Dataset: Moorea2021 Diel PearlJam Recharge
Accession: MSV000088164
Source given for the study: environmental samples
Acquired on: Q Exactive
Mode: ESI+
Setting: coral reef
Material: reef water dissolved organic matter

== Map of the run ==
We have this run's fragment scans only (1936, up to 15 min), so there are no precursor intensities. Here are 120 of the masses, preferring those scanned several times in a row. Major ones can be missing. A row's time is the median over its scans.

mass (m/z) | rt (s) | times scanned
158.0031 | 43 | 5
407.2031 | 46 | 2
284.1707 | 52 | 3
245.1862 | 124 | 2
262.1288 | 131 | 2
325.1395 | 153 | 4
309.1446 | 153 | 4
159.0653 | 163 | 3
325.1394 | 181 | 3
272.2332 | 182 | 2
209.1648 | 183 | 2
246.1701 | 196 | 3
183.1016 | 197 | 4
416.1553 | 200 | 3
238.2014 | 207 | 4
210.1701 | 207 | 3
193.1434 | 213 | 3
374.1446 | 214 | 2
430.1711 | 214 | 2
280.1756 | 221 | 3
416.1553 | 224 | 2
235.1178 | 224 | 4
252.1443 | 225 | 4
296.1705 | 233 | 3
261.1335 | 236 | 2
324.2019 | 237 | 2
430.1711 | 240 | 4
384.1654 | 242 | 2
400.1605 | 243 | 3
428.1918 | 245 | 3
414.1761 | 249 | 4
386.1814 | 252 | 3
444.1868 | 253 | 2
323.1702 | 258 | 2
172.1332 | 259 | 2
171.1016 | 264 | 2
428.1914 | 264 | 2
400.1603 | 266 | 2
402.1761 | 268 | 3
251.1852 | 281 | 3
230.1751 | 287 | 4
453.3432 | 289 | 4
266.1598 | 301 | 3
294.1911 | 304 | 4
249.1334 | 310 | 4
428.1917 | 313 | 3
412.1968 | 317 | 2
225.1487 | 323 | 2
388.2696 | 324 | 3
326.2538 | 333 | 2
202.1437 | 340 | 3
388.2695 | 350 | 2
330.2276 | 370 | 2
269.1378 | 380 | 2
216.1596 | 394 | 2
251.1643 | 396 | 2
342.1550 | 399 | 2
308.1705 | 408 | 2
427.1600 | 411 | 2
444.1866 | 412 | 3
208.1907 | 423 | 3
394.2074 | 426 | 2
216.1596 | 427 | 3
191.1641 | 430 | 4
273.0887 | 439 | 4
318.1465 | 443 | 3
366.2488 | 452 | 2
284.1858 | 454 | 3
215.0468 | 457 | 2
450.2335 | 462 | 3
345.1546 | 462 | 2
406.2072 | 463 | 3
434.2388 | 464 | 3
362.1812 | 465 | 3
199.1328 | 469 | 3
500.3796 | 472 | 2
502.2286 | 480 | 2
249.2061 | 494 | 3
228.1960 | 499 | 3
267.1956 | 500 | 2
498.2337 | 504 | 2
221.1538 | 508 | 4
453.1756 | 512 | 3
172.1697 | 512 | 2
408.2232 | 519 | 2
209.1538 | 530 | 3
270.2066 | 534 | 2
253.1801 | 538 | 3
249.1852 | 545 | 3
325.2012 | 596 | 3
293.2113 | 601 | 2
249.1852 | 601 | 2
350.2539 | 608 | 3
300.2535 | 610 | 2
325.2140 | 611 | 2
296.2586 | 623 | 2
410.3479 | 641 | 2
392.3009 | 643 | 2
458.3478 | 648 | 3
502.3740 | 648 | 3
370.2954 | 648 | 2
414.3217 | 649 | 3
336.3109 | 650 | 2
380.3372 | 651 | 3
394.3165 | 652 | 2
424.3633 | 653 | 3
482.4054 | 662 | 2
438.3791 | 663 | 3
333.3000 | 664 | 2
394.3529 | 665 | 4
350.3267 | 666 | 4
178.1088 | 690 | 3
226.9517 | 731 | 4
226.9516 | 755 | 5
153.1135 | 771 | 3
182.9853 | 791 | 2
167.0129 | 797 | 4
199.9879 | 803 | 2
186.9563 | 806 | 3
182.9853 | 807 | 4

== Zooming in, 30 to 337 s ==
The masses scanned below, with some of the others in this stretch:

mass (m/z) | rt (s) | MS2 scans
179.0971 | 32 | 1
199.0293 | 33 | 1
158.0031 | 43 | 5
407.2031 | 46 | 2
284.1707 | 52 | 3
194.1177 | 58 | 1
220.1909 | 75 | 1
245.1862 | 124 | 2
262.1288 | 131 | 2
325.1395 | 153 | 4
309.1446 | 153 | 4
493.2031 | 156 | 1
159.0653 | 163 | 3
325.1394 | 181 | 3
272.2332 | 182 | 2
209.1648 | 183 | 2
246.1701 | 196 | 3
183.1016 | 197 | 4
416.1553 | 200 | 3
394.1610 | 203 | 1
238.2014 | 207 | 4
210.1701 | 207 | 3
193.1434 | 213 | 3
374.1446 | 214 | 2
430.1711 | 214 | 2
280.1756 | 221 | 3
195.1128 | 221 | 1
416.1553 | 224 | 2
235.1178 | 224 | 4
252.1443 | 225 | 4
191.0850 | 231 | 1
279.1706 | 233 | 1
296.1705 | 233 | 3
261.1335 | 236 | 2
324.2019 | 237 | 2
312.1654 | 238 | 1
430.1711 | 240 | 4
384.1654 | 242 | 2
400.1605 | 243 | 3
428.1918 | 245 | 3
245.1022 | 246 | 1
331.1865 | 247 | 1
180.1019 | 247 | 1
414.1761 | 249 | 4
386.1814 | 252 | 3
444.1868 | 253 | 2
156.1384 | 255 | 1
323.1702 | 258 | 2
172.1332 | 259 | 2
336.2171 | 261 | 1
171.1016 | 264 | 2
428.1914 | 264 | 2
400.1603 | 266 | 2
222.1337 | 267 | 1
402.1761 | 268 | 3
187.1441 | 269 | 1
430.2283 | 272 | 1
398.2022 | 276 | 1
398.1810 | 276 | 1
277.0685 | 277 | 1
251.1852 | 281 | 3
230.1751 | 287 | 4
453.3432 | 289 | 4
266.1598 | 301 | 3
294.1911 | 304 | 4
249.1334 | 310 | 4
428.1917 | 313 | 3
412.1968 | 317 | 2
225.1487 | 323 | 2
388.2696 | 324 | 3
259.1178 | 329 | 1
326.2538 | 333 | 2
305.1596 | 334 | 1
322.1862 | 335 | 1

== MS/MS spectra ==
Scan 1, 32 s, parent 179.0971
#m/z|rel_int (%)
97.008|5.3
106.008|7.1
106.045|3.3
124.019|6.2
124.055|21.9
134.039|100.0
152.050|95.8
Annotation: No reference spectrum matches. No confident formula. Mass differences fit C2H7N to 134.039.

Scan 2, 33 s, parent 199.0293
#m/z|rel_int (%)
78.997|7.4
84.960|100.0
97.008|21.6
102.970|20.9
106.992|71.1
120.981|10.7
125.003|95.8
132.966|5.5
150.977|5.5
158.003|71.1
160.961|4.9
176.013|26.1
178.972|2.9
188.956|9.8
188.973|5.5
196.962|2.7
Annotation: Likely calcium adduct ion: CaC8H7N4+.

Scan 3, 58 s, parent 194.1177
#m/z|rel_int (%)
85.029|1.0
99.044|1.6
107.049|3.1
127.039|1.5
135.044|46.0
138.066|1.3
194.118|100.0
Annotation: Ion formula C11H16NO2+; adduct and structure open.
Peaks: 194.118 = precursor; 135.044 = C8H7O2+ (C3H9N lost); 107.049 = C7H7O+ (C4H9NO lost)
Structure candidates for C11H16NO2 [M]+, most likely first: (4-carboxyphenyl)methyl-trimethylazanium, C[N+](C)(C)Cc1ccc(C(=O)O)cc1: 29%; C[N+](C)(C)CC(=O)c1ccc(O)cc1 (in silico): 4%; something else: 67%

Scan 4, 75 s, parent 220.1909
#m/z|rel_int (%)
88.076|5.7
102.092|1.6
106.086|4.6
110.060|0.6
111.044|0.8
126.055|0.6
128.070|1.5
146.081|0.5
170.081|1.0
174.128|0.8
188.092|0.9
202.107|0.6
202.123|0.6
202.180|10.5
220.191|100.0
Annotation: Ion formula C11H26NO3+; adduct and structure open.
Peaks: 220.191 = precursor; 202.180 = C11H24NO2+ (H2O lost); 106.086 = C4H12NO2+ (C7H14O lost); 102.092 = C5H12NO+ (C6H14O2 lost); 88.076 = C4H10NO+ (C7H16O2 lost)

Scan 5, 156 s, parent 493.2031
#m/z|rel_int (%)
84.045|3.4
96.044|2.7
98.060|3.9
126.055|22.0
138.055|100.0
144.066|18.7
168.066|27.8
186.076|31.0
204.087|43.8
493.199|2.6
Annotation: Ion formula C20H33N2O12+; adduct and structure open.
Peaks: 493.199 = precursor; 204.087 = C8H14NO5+; 186.076 = C8H12NO4+; 168.066 = C8H10NO3+; 144.066 = C6H10NO3+; 138.055 = C7H8NO2+; 126.055 = C6H8NO2+

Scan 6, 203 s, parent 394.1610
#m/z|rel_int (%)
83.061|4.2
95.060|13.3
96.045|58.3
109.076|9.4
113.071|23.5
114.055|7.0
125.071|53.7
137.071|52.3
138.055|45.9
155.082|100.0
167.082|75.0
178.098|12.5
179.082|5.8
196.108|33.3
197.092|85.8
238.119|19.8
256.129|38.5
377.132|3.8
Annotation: Ion formula probably C18H24N3O7+.
Peaks: 256.129 = C11H18N3O4+ (C7H6O3 lost); 238.119 = C11H16N3O3+ (C7H8O4 lost); 197.092 = C9H13N2O3+ (C9H11NO4 lost); 196.108 = C9H14N3O2+ (C9H10O5 lost); 179.082 = C9H11N2O2+; 178.098 = C9H12N3O+; 167.082 = C8H11N2O2+; 155.082 = C7H11N2O2+; 138.055 = C7H8NO2+; 137.071 = C7H9N2O+; 125.071 = C6H9N2O+; 114.055 = C5H8NO2+; 113.071 = C5H9N2O+; 109.076 = C6H9N2+; 96.045 = C5H6NO+; 95.060 = C5H7N2+; 83.061 = C4H7N2+

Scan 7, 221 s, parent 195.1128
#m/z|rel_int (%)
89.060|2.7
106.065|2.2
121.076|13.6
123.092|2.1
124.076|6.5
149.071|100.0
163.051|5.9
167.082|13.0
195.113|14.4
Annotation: C10H15N2O2+; most likely C10H14N2O2 as [M+H]+. No structure assigned.
Peaks: 195.113 = precursor; 167.082 = C8H11N2O2+ (C2H4 lost); 149.071 = C8H9N2O+ (C2H6O lost); 124.076 = C7H10NO+ (C3H5NO lost); 121.076 = C7H9N2+ (C3H6O2 lost)

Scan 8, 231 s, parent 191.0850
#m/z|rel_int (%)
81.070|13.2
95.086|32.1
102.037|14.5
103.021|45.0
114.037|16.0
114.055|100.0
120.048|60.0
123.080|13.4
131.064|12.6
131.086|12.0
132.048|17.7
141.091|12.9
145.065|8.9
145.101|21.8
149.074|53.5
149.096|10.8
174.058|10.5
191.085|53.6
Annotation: Ion formula C7H15N2O2S+; adduct and structure open. Likely class: Carboxylic acids and derivatives.
Peaks: 191.085 = precursor; 174.058 = C7H12NO2S+ (NH3 lost); 149.074 = C5H13N2OS+ (C2H2O lost); 132.048 = C5H10NOS+ (C2H5NO lost); 131.064 = C5H11N2S+ (C2H4O2 lost); 120.048 = C4H10NOS+ (C3H5NO lost); 114.055 = C5H8NO2+ (C2H7NS lost); 114.037 = C5H8NS+ (C2H7NO2 lost); 103.021 = C4H7OS+ (C3H8N2O lost); 102.037 = C4H8NS+ (C3H7NO2 lost); 95.086 = C7H11+ (H4N2O2S lost); 81.070 = C6H9+ (CH6N2O2S lost)

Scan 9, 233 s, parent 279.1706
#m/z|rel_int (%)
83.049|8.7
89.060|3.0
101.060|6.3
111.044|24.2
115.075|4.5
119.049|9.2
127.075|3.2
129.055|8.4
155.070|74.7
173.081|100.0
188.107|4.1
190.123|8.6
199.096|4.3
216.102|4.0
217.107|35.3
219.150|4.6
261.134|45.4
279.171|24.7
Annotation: Ion formula C15H23N2O3+; adduct and structure open. A better scan would help confirm this.

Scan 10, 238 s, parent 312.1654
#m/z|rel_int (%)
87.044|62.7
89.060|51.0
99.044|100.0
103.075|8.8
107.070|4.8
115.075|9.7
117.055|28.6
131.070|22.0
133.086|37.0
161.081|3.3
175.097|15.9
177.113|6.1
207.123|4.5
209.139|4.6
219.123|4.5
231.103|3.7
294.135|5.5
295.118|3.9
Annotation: C12H26NO8+; most likely C12H22O8 as [M+NH4]+. No structure assigned.
Peaks: 219.123 = C10H19O5+ (C2H7NO3 lost); 209.139 = C9H21O5+ (C3H5NO3 lost); 207.123 = C9H19O5+ (C3H7NO3 lost); 177.113 = C8H17O4+ (C4H9NO4 lost); 175.097 = C8H15O4+ (C4H11NO4 lost); 133.086 = C6H13O3+ (C6H13NO5 lost); 131.070 = C6H11O3+ (C6H15NO5 lost); 117.055 = C5H9O3+ (C7H17NO5 lost); 115.075 = C6H11O2+ (C6H15NO6 lost); 107.070 = C4H11O3+; 103.075 = C5H11O2+; 99.044 = C5H7O2+; 89.060 = C4H9O2+; 87.044 = C4H7O2+
Structure candidates for C12H22O8 [M+NH4]+, most likely first: O=C(O)CCOCCOCCOCCOCCC(=O)O: 27%; something else: 73%

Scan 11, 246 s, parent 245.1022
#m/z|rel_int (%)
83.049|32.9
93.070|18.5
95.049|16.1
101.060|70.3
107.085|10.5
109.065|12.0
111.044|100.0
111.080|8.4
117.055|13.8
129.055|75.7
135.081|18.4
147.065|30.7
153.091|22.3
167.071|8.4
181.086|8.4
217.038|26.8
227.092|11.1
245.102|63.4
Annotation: Ion formula C11H17O6+; adduct and structure open.
Peaks: 245.102 = precursor; 227.092 = C11H15O5+ (H2O lost); 181.086 = C10H13O3+ (CH2O2 + H2O lost); 167.071 = C9H11O3+ (C2H6O3 lost); 153.091 = C9H13O2+ (C2H4O4 lost); 147.065 = C6H11O4+ (C5H6O2 lost); 135.081 = C9H11O+ (C2H6O5 lost); 129.055 = C6H9O3+ (C5H8O3 lost); 117.055 = C5H9O3+ (C6H8O3 lost); 111.080 = C7H11O+ (C4H6O5 lost); 111.044 = C6H7O2+ (C5H10O4 lost); 109.065 = C7H9O+ (C4H8O5 lost); 107.085 = C8H11+ (C3H6O6 lost); 101.060 = C5H9O2+ (C6H8O4 lost); 95.049 = C6H7O+ (C5H10O5 lost); 93.070 = C7H9+ (C4H8O6 lost); 83.049 = C5H7O+ (C6H10O5 lost)

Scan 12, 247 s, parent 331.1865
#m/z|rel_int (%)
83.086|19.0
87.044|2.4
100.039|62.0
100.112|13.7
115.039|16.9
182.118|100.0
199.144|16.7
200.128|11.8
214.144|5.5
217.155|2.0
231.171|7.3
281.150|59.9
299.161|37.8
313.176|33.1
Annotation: C15H27N2O6+; most likely C15H26N2O6 as [M+H]+. No structure assigned.
Peaks: 313.176 = C15H25N2O5+ (H2O lost); 299.161 = C14H23N2O5+ (CH4O lost); 281.150 = C14H21N2O4+; 231.171 = C11H23N2O3+ (C4H4O3 lost); 214.144 = C11H20NO3+ (C4H7NO3 lost); 200.128 = C10H18NO3+ (C5H9NO3 lost); 199.144 = C10H19N2O2+ (C5H8O4 lost); 182.118 = C10H16NO2+ (C5H11NO4 lost); 115.039 = C5H7O3+; 100.112 = C6H14N+; 100.039 = C4H6NO2+; 83.086 = C6H11+

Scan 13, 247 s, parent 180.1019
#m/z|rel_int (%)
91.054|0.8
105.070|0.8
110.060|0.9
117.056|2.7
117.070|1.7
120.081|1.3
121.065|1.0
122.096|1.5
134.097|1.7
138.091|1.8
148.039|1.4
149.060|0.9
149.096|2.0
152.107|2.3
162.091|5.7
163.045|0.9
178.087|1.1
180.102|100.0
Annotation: C10H14NO2+; most likely C10H13NO2 as [M+H]+. No structure assigned.
Peaks: 180.102 = precursor; 162.091 = C10H12NO+ (H2O lost); 152.107 = C9H14NO+ (CO lost); 149.060 = C9H9O2+ (CH5N lost); 138.091 = C8H12NO+ (C2H2O lost); 134.097 = C9H12N+ (CH2O2 lost); 122.096 = C8H12N+ (C2H2O2 lost); 121.065 = C8H9O+ (C2H5NO lost); 120.081 = C8H10N+ (C2H4O2 lost); 117.070 = C9H9+ (CH5NO2 lost); 110.060 = C6H8NO+ (C4H6O lost); 105.070 = C8H9+ (C2H5NO2 lost); 91.054 = C7H7+ (C3H7NO2 lost)

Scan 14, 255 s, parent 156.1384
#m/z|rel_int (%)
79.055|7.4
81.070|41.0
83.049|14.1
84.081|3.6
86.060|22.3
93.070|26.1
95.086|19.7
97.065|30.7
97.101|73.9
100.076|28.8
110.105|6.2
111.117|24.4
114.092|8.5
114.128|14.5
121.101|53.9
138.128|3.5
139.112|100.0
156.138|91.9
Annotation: Ion formula C9H18NO+; adduct and structure open.
Peaks: 156.138 = precursor; 139.112 = C9H15O+ (NH3 lost); 121.101 = C9H13+ (H2O + NH3 lost); 114.128 = C7H16N+ (C2H2O lost); 114.092 = C6H12NO+ (C3H6 lost); 111.117 = C8H15+ (CH3NO lost); 100.076 = C5H10NO+ (C4H8 lost); 97.101 = C7H13+ (C2H5NO lost); 97.065 = C6H9O+ (C3H9N lost); 95.086 = C7H11+ (C2H7NO lost); 93.070 = C7H9+; 86.060 = C4H8NO+ (C5H10 lost); 83.049 = C5H7O+ (C4H11N lost); 81.070 = C6H9+ (C3H9NO lost); 79.055 = C6H7+

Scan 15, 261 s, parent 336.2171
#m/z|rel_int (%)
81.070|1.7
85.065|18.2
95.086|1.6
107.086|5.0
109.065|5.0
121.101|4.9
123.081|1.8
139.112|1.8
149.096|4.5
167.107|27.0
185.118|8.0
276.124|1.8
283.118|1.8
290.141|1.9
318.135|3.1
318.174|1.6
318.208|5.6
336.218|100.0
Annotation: Ion formula probably C19H30NO4+.
Peaks: 336.218 = precursor; 318.208 = C19H28NO3+ (H2O lost); 185.118 = C10H17O3+ (C9H13NO lost); 167.107 = C10H15O2+ (C9H15NO2 lost); 149.096 = C10H13O+ (C9H17NO3 lost); 139.112 = C9H15O+ (C10H15NO3 lost); 123.081 = C8H11O+; 121.101 = C9H13+; 109.065 = C7H9O+; 107.086 = C8H11+; 95.086 = C7H11+; 85.065 = C5H9O+; 81.070 = C6H9+

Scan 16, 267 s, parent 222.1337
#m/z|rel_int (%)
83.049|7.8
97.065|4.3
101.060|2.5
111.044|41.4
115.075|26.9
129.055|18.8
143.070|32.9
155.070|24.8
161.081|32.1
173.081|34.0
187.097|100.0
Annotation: Ion formula C9H20NO5+; adduct and structure open.
Peaks: 187.097 = C9H15O4+ (H2O + NH3 lost); 173.081 = C8H13O4+; 161.081 = C7H13O4+ (C2H7NO lost); 155.070 = C8H11O3+; 143.070 = C7H11O3+; 129.055 = C6H9O3+; 115.075 = C6H11O2+ (C3H9NO3 lost); 111.044 = C6H7O2+; 97.065 = C6H9O+; 83.049 = C5H7O+

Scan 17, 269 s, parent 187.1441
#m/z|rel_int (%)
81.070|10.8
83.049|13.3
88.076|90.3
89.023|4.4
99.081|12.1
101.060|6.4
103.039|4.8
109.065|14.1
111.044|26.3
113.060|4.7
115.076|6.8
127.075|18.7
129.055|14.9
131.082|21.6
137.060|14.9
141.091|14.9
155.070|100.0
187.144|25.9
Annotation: C9H19N2O2+; most likely C9H18N2O2 as [M+H]+. No structure assigned.
Peaks: 187.144 = precursor; 141.091 = C8H13O2+ (CH6N2 lost); 131.082 = C5H11N2O2+ (C4H8 lost); 127.075 = C7H11O2+ (C2H8N2 lost); 115.076 = C6H11O2+ (C3H8N2 lost); 113.060 = C6H9O2+ (C3H10N2 lost); 109.065 = C7H9O+; 101.060 = C5H9O2+ (C4H10N2 lost); 99.081 = C6H11O+ (C3H8N2O lost); 88.076 = C4H10NO+ (C5H9NO lost); 83.049 = C5H7O+ (C4H12N2O lost); 81.070 = C6H9+ (C3H10N2O2 lost)
Structure candidates for C9H18N2O2 [M+H]+, most likely first: N-tert-butylmorpholine-4-carboxamide, CC(C)(C)NC(=O)N1CCOCC1: 34%; something else: 66%

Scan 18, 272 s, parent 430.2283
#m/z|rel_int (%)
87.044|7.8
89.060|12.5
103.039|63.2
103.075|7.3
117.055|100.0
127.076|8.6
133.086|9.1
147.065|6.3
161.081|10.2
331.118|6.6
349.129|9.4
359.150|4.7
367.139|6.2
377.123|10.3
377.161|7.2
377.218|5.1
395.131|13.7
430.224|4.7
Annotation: C17H36NO11+; most likely C17H32O11 as [M+NH4]+. No structure assigned. Likely class: Carboxylic acids and derivatives.
Peaks: 430.224 = precursor; 161.081 = C7H13O4+; 147.065 = C6H11O4+; 133.086 = C6H13O3+; 127.076 = C7H11O2+; 117.055 = C5H9O3+; 103.075 = C5H11O2+; 103.039 = C4H7O3+; 89.060 = C4H9O2+; 87.044 = C4H7O2+
Structure candidates for C17H32O11 [M+NH4]+, most likely first: COC(=O)COCCOCCOCCOCCOCCOCCOCC(=O)O: 44%; something else: 56%

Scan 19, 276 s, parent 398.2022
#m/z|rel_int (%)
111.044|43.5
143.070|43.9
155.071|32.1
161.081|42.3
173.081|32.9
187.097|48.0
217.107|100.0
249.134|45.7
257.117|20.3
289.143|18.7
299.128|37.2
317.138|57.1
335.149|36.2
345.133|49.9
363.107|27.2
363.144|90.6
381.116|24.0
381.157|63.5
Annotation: C16H32NO10+; most likely C16H28O10 as [M+NH4]+. No structure assigned. Much of the strong signal is not assigned to this ion.

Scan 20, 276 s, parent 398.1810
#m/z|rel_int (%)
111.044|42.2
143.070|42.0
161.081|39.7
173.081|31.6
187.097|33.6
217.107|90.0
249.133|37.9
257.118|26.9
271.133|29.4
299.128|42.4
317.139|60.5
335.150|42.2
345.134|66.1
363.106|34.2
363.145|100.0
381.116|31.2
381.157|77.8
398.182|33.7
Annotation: C19H28NO8+; most likely C19H24O8 as [M+NH4]+. No structure assigned. A better scan would help confirm this.
Peaks: 398.182 = precursor; 363.145 = C19H23O7+ (H2O + NH3 lost); 345.134 = C19H21O6+ (2 H2O + NH3 lost); 335.150 = C18H23O6+ (CH5NO2 lost); 317.139 = C18H21O5+; 299.128 = C18H19O4+; 271.133 = C17H19O3+; 257.118 = C16H17O3+; 249.133 = C11H21O6+ (C8H7NO2 lost); 217.107 = C10H17O5+ (C9H11NO3 lost); 187.097 = C9H15O4+; 173.081 = C8H13O4+; 161.081 = C7H13O4+; 143.070 = C7H11O3+; 111.044 = C6H7O2+

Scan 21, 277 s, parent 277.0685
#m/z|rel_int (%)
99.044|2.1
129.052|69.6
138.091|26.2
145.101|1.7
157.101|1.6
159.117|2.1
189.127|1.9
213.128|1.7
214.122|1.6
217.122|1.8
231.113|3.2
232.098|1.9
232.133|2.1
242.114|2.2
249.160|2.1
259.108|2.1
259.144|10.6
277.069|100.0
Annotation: C12H14NaO6+; most likely C12H14O6 as [M+Na]+. No structure assigned.
Peaks: 277.069 = precursor; 129.052 = C4H10NaO3+ (C8H4O3 lost)
Structure candidates for C12H14O6 [M+Na]+, most likely first: 2-[2-(2-hydroxyethoxy)ethoxycarbonyl]benzoic acid, O=C(O)c1ccccc1C(=O)OCCOCCO: 18%; something else: 82%

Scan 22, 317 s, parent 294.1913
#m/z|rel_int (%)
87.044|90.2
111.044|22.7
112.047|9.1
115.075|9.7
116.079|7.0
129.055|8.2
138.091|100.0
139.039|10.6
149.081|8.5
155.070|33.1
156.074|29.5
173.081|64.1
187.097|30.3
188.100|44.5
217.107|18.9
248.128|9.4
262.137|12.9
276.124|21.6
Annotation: Ion formula probably C13H28NO6+. A better scan would help confirm this.
Peaks: 217.107 = C10H17O5+; 155.070 = C8H11O3+; 149.081 = C6H13O4+ (C7H15NO2 lost); 139.039 = C7H7O3+; 129.055 = C6H9O3+; 115.075 = C6H11O2+ (C7H17NO4 lost); 111.044 = C6H7O2+; 87.044 = C4H7O2+

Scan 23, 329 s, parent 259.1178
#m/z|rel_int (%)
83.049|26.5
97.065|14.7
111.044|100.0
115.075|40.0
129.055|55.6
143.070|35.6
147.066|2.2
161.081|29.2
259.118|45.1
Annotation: Ion formula C12H19O6+; adduct and structure open.
Peaks: 259.118 = precursor; 161.081 = C7H13O4+ (C5H6O2 lost); 143.070 = C7H11O3+ (C5H8O3 lost); 129.055 = C6H9O3+ (C6H10O3 lost); 115.075 = C6H11O2+ (C6H8O4 lost); 111.044 = C6H7O2+ (C6H12O4 lost); 97.065 = C6H9O+ (C6H10O5 lost); 83.049 = C5H7O+ (C7H12O5 lost)

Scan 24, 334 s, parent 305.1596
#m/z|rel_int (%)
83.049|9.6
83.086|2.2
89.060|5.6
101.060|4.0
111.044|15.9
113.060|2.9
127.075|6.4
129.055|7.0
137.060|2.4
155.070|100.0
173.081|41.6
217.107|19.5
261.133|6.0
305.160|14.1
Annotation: Ion formula C14H25O7+; adduct and structure open.
Peaks: 305.160 = precursor; 261.133 = C12H21O6+ (C2H4O lost); 217.107 = C10H17O5+ (C4H8O2 lost); 173.081 = C8H13O4+ (C6H12O3 lost); 155.070 = C8H11O3+ (C6H14O4 lost); 129.055 = C6H9O3+ (C8H16O4 lost); 127.075 = C7H11O2+ (C7H14O5 lost); 111.044 = C6H7O2+ (C8H18O5 lost); 89.060 = C4H9O2+; 83.049 = C5H7O+

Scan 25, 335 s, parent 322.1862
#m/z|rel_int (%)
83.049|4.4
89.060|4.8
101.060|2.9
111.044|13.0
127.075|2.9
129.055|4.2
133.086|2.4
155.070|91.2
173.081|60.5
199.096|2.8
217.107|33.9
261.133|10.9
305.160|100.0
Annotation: Tentatively 1,4,7,10,13-pentaoxacyclononadecane-14,19-dione, O=C1CCCCC(=O)OCCOCCOCCOCCO1 (C14H24O7, [M+NH4]+).
Peaks: 305.160 = C14H25O7+ (NH3 lost); 261.133 = C12H21O6+ (C2H7NO lost); 217.107 = C10H17O5+ (C4H11NO2 lost); 173.081 = C8H13O4+ (C6H15NO3 lost); 155.070 = C8H11O3+; 129.055 = C6H9O3+ (C8H19NO4 lost); 111.044 = C6H7O2+; 89.060 = C4H9O2+; 83.049 = C5H7O+
Structure candidates for C14H24O7 [M+NH4]+, most likely first: 1,4,7,10,13-pentaoxacyclononadecane-14,19-dione, O=C1CCCCC(=O)OCCOCCOCCOCCO1: 53%; something else: 47%

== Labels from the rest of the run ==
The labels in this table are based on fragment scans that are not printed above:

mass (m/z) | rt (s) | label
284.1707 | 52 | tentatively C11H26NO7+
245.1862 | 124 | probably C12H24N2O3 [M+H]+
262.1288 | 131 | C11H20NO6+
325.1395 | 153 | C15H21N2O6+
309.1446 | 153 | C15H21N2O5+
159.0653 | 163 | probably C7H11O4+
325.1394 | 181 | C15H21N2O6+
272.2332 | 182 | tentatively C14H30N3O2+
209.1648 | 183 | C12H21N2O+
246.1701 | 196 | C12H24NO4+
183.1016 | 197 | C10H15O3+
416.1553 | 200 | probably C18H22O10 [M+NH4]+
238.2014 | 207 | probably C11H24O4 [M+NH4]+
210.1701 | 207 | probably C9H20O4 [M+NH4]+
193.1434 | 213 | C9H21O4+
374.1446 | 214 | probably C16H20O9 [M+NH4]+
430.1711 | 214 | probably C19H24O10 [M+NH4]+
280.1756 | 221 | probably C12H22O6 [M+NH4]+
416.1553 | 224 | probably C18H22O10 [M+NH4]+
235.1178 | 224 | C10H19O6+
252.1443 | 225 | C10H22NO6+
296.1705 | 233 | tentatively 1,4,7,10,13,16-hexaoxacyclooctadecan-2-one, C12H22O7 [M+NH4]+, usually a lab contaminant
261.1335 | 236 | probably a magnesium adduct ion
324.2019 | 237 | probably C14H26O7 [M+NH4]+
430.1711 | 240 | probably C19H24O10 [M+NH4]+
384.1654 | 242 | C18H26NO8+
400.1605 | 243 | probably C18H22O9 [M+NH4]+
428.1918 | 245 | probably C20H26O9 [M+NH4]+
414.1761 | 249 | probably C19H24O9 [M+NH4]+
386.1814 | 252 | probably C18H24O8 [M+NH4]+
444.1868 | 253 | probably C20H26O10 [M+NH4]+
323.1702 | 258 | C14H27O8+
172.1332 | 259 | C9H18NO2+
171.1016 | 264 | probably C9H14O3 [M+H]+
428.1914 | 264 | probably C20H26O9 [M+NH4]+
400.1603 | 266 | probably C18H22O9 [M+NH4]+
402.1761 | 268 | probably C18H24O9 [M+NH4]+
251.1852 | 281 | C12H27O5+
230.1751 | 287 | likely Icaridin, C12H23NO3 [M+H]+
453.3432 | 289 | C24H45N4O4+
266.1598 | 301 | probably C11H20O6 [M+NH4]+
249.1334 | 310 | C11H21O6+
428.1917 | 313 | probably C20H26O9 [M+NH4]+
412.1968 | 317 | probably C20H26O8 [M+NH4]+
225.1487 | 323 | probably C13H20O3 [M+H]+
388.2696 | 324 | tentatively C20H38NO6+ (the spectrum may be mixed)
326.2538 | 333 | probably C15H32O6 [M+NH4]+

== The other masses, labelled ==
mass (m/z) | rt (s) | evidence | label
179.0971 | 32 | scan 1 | unassigned
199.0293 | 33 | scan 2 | probably a calcium adduct ion
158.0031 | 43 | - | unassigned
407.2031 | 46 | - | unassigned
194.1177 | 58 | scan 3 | C11H16NO2+
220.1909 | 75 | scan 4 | C11H26NO3+
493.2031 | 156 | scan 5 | C20H33N2O12+
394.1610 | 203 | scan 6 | tentatively C18H24N3O7+
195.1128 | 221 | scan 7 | probably C10H14N2O2 [M+H]+
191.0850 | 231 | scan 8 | C7H15N2O2S+
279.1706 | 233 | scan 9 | probably C15H23N2O3+
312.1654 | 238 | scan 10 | probably C12H22O8 [M+NH4]+
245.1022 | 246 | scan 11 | C11H17O6+
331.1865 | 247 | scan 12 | probably C15H26N2O6 [M+H]+
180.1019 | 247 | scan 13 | probably C10H13NO2 [M+H]+
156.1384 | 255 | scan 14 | C9H18NO+
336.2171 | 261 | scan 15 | tentatively C19H30NO4+
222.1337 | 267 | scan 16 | C9H20NO5+
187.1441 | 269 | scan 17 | probably C9H18N2O2 [M+H]+
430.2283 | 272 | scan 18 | probably C17H32O11 [M+NH4]+
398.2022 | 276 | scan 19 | probably C16H28O10 [M+NH4]+ (the spectrum may be mixed)
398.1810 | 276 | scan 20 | probably C19H24O8 [M+NH4]+
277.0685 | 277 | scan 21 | probably C12H14O6 [M+Na]+
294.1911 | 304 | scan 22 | tentatively C13H28NO6+
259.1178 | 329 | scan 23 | C12H19O6+
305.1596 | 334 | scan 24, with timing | probably [M+H]+ of the molecule that gives 322.1862 (C14H24O7), usually a lab contaminant
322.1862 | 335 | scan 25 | tentatively 1,4,7,10,13-pentaoxacyclononadecane-14,19-dione, C14H24O7 [M+NH4]+, usually a lab contaminant

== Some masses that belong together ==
- At 335 s, 2 masses probably come from one molecule, tentatively 1,4,7,10,13-pentaoxacyclononadecane-14,19-dione (C14H24O7), usually a lab contaminant: 322.1862 [M+NH4]+ and 305.1596 [M+H]+.